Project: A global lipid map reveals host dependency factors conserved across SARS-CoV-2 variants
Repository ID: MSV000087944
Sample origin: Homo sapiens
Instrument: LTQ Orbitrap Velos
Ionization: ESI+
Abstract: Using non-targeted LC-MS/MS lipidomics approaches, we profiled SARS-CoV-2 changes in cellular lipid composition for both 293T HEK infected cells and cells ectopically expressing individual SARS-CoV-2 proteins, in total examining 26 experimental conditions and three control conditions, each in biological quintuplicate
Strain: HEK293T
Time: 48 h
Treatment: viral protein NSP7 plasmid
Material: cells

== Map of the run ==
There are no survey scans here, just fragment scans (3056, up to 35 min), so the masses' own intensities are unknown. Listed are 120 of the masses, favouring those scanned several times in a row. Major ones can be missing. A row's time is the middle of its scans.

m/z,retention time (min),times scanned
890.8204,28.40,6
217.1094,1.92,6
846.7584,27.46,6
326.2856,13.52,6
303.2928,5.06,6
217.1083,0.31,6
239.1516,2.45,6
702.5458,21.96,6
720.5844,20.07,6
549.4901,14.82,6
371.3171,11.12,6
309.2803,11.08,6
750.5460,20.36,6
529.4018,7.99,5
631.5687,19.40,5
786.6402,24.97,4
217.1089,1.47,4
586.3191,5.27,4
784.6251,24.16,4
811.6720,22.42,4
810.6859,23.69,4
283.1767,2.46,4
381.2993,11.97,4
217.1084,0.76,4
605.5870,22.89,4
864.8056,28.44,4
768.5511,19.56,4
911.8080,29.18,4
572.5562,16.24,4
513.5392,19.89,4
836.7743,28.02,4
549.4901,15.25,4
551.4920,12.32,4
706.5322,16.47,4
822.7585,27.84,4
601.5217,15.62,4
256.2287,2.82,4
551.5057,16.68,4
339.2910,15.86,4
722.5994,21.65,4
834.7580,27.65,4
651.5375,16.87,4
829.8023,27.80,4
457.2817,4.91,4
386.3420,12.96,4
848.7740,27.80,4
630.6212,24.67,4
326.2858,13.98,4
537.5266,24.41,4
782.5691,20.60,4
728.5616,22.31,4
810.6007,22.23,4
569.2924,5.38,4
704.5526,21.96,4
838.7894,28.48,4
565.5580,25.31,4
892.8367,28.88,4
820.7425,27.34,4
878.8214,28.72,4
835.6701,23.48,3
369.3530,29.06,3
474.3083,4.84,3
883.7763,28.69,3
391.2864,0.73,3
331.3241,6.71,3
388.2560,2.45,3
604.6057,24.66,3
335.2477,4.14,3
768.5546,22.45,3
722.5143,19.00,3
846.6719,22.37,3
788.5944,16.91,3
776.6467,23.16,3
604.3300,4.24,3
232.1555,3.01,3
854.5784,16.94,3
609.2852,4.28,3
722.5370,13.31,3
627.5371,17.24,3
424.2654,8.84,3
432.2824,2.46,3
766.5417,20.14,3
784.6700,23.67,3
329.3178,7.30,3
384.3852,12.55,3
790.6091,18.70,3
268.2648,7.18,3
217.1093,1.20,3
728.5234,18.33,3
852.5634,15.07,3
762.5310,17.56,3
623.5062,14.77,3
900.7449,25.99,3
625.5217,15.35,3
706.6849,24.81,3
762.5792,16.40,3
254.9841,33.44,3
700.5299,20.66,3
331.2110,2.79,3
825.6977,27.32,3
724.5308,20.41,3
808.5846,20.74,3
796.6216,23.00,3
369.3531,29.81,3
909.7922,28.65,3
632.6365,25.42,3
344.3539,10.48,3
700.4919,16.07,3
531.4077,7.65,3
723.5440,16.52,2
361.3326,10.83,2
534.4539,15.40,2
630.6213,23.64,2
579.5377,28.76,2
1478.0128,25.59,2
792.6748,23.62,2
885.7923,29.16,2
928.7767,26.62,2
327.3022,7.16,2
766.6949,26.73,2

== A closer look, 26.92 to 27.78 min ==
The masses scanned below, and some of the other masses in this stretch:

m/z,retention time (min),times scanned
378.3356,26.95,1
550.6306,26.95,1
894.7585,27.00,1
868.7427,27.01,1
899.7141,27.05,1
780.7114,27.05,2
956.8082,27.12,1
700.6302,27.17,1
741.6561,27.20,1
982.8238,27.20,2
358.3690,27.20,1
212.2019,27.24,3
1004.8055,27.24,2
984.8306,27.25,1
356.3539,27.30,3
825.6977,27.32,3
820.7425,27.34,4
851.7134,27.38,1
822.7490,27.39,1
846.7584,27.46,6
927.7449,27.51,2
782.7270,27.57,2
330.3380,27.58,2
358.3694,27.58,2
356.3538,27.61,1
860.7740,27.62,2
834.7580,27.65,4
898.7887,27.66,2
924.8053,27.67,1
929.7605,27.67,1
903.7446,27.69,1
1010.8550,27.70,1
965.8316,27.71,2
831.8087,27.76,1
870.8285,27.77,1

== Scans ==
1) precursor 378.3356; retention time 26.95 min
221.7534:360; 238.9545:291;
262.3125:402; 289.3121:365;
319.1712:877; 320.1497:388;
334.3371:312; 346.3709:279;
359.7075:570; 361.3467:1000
Ion formula C22H45NNaO2+; adduct and structure open. Another ion of the same compound would help confirm this. Much of the strong signal is not assigned to this ion.

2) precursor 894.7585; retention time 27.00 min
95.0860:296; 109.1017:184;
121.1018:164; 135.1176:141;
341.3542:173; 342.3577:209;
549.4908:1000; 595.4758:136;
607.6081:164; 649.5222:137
triacylglycerol; TG 54:7; C57H96O6; [M+NH4]+.

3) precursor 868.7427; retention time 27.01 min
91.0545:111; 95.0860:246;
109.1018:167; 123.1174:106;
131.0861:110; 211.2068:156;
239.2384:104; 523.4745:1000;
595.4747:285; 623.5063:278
triacylglycerol; TG 52:6; C55H94O6; [M+NH4]+.

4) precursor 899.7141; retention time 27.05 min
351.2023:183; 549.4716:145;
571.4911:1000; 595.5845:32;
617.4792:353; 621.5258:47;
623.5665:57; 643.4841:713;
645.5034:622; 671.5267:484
Comes out with scan 2, and the two masses fit one molecule, C57H96O6, as [M+NH4]+ there and [M+Na]+ here. That would make the ion C57H96NaO6+.

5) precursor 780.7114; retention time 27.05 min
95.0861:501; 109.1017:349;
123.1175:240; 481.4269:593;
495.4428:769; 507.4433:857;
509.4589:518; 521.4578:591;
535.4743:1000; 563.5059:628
[M+NH4]+ of TG 45:1, C48H90O6 (rule-based lipid annotation).

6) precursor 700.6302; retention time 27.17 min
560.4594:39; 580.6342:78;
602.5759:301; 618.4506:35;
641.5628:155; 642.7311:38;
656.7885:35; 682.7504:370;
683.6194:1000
Best ion formula, uncertain: C42H86NO4S+. This scan alone may not settle the call.

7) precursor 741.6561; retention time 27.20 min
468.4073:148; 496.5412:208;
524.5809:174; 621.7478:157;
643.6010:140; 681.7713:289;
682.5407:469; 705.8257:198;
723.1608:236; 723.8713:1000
Best ion formula, uncertain: C44H89N2O4S+. Another ion of the same compound would help confirm this.

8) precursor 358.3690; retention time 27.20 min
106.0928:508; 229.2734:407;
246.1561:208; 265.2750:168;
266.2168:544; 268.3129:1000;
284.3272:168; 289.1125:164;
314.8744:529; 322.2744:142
Tentatively Butyl stearate, CCCCCCCCCCCCCCCCCC(=O)OCCCC or a related isomer (C22H44O2, [M+NH4]+).

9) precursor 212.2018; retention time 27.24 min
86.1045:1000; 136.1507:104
Best ion formula, uncertain: C13H26NO+. Much of the strong signal is not assigned to this ion.

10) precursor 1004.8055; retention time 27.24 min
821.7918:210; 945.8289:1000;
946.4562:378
Ion formula C58H112NNaO8P+; adduct and structure open. This scan alone may not settle the call.

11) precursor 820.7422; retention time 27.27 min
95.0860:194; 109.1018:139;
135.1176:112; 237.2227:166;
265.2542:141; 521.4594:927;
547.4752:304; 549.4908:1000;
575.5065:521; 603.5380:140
triacylglycerol; TG 48:2; C51H94O6; [M+NH4]+. Only the total of carbons and double bonds is known.

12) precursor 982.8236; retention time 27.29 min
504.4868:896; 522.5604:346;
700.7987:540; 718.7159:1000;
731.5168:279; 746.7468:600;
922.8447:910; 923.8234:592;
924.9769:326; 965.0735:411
Ion formula C58H113NO8P+; adduct and structure open. Another ion of the same compound would help confirm this.

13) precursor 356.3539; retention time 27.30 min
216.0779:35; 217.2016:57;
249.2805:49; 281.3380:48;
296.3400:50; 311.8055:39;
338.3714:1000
Ion formula C22H46NO2+; adduct and structure open. Much of the strong signal is not assigned to this ion.

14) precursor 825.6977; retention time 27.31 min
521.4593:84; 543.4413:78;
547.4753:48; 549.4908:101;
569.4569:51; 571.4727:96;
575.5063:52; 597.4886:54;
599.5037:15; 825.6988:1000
Comes out with scan 11, and together they fit one molecule, C51H94O6, as [M+NH4]+ there and [M+Na]+ here. That would make the ion C51H94NaO6+.

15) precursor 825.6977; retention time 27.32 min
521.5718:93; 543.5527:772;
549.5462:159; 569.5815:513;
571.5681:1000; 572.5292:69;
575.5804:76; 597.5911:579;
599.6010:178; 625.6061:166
Appears at about the same time as scan 11, and the two masses fit one molecule, C51H94O6, as [M+NH4]+ there and [M+Na]+ here. The ion is then C51H94NaO6+.

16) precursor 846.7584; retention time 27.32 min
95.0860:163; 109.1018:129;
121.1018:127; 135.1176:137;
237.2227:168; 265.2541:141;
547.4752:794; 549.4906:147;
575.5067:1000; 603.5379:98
Level 3: TG 50:3 | C53H96O6 | [M+NH4]+.

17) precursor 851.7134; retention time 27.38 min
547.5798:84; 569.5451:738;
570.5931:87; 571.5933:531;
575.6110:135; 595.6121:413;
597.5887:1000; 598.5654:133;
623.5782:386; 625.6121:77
Comes out with scan 16, and together they fit one molecule, C53H96O6, as [M+NH4]+ there and [M+Na]+ here. The ion is then C53H96NaO6+.

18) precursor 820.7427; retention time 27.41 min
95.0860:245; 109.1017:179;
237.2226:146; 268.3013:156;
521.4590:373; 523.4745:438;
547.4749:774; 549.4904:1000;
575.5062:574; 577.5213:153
Level 3: TG 48:2 | C51H94O6 | [M+NH4]+.

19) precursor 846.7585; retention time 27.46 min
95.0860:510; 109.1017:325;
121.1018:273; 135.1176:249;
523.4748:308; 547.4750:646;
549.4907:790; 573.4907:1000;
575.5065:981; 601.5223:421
Lipid: TG 50:3 (C53H96O6, [M+NH4]+). Sum composition; the individual chains are not resolved.

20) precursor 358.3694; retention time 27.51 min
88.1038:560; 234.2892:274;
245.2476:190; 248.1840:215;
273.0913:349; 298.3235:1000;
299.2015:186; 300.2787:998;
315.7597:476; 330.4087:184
Ion formula C22H48NO2+; adduct and structure open.

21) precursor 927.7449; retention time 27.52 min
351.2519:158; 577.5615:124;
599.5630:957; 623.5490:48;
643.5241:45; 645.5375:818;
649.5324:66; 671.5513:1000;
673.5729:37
Ion formula C59H100NaO6+; adduct and structure open. This scan alone may not settle the call.

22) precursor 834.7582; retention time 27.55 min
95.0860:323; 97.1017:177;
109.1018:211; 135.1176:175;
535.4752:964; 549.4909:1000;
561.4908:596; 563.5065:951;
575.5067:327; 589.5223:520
Level 3: TG 49:2 | C52H96O6 | [M+NH4]+.

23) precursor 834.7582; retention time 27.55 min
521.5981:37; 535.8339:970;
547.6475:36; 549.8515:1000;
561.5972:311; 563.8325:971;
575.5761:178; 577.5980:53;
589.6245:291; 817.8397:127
Ion formula C52H100NO6+; adduct and structure open. This scan alone may not settle the call. Much of the strong signal is not assigned to this ion.

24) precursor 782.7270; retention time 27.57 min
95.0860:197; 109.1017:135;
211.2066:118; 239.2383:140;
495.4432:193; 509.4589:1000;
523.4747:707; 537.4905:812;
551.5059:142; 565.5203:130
Level 3: TG 45:0 | C48H92O6 | [M+NH4]+. Sum composition; the individual chains are not resolved.

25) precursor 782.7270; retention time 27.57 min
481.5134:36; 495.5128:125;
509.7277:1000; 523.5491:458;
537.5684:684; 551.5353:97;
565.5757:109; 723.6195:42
Best ion formula, uncertain: C48H96NO6+.

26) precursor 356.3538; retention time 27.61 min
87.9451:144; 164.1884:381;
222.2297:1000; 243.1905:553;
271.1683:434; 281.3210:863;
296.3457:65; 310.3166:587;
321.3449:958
Neutral losses: C2H5NO2 to 281.3210. Ion formula C22H46NO2+; adduct and structure open. Much of the strong signal is not assigned to this ion.

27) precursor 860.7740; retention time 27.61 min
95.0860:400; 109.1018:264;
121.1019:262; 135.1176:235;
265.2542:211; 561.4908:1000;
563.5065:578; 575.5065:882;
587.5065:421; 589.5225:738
triacylglycerol; TG 51:3; C54H98O6; [M+NH4]+.

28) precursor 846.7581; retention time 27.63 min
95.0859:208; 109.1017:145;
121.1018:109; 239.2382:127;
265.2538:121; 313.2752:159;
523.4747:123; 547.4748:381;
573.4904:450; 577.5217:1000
[M+NH4]+ of TG 50:3, C53H96O6 (rule-based lipid annotation).

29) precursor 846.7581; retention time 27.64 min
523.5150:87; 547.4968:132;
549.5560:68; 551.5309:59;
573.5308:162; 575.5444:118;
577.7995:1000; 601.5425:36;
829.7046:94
Best ion formula, uncertain: C53H100NO6+. Much of the strong signal is not assigned to this ion.

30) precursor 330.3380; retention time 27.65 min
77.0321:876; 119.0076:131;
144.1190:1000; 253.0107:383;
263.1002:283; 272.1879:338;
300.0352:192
Best ion formula, uncertain: C20H44NO2+. Much of the strong signal is not assigned to this ion.

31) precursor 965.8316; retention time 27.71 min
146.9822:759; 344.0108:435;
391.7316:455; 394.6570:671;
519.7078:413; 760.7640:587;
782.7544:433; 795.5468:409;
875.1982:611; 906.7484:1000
Best ion formula, uncertain: C61H109N2O6+. Another ion of the same compound would help confirm this.

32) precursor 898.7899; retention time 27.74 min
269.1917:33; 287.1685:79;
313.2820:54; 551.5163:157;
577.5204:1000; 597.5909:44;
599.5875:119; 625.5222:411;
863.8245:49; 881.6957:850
Likely formula C57H100O6 ([M+NH4]+, ion C57H104NO6+).

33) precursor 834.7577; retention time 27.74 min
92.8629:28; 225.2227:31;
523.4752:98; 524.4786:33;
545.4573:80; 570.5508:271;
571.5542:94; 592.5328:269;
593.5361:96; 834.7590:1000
Best ion formula, uncertain: C52H100NO6+. This scan alone may not settle the call.

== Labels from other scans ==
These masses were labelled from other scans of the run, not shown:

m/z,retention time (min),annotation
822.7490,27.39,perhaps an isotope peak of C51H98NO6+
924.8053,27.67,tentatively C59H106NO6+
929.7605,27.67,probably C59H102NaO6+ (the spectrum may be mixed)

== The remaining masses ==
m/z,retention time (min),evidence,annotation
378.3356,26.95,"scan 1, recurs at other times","probably C22H45NNaO2+ (the spectrum may be mixed) (perhaps background, or a peak's tail)"
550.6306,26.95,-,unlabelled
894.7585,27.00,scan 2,"TG 54:7, C57H96O6 [M+NH4]+"
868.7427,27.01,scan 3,"TG 52:6, C55H94O6 [M+NH4]+"
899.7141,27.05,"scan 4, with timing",probably [M+Na]+ of the molecule that gives 894.7585 (TG 54:7)
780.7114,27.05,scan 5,"TG 45:1, C48H90O6 [M+NH4]+"
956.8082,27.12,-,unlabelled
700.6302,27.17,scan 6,tentatively C42H86NO4S+
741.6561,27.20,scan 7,tentatively C44H89N2O4S+
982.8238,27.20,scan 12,probably C58H113NO8P+
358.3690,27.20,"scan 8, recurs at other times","tentatively Butyl stearate or an isomer, C22H44O2 [M+NH4]+ (perhaps background, or a peak's tail)"
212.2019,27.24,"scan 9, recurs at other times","tentatively C13H26NO+ (the spectrum may be mixed) (perhaps background, or a peak's tail)"
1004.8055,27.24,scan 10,probably C58H112NNaO8P+
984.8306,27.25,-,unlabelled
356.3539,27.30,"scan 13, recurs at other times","probably C22H46NO2+ (the spectrum may be mixed) (perhaps background, or a peak's tail)"
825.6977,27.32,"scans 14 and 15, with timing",probably [M+Na]+ of the molecule that gives 820.7425 (TG 48:2)
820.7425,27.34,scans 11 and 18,"TG 48:2, C51H94O6 [M+NH4]+"
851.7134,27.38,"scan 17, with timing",probably [M+Na]+ of the molecule that gives 846.7584 (TG 50:3)
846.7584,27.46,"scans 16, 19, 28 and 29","TG 50:3, C53H96O6 [M+NH4]+"
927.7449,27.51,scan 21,probably C59H100NaO6+
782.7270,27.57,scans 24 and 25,"TG 45:0, C48H92O6 [M+NH4]+"
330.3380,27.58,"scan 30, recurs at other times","tentatively C20H44NO2+ (the spectrum may be mixed) (perhaps background, or a peak's tail)"
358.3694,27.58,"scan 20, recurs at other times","probably C22H48NO2+ (perhaps background, or a peak's tail)"
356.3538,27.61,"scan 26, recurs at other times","probably C22H46NO2+ (the spectrum may be mixed) (perhaps background, or a peak's tail)"
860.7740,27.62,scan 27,"TG 51:3, C54H98O6 [M+NH4]+"
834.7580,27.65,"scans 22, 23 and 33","TG 49:2, C52H96O6 [M+NH4]+"
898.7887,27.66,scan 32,probably C57H100O6 [M+NH4]+
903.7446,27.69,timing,probably [M+Na]+ of the molecule that gives 898.7887 (C57H100O6)
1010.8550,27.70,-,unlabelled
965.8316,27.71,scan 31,tentatively C61H109N2O6+
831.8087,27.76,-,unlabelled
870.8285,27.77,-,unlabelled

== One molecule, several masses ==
- At 27.00 min, 2 masses probably come from one molecule, TG 54:7 (C57H96O6): 894.7585 [M+NH4]+ and 899.7141 [M+Na]+.
- At 27.34 min, 2 masses probably come from one molecule, TG 48:2 (C51H94O6): 820.7425 [M+NH4]+ and 825.6977 [M+Na]+.
- At 27.46 min, 2 masses probably come from one molecule, TG 50:3 (C53H96O6): 846.7584 [M+NH4]+ and 851.7134 [M+Na]+.
- At 27.66 min, 2 masses probably come from one molecule, C57H100O6: 898.7887 [M+NH4]+ and 903.7446 [M+Na]+.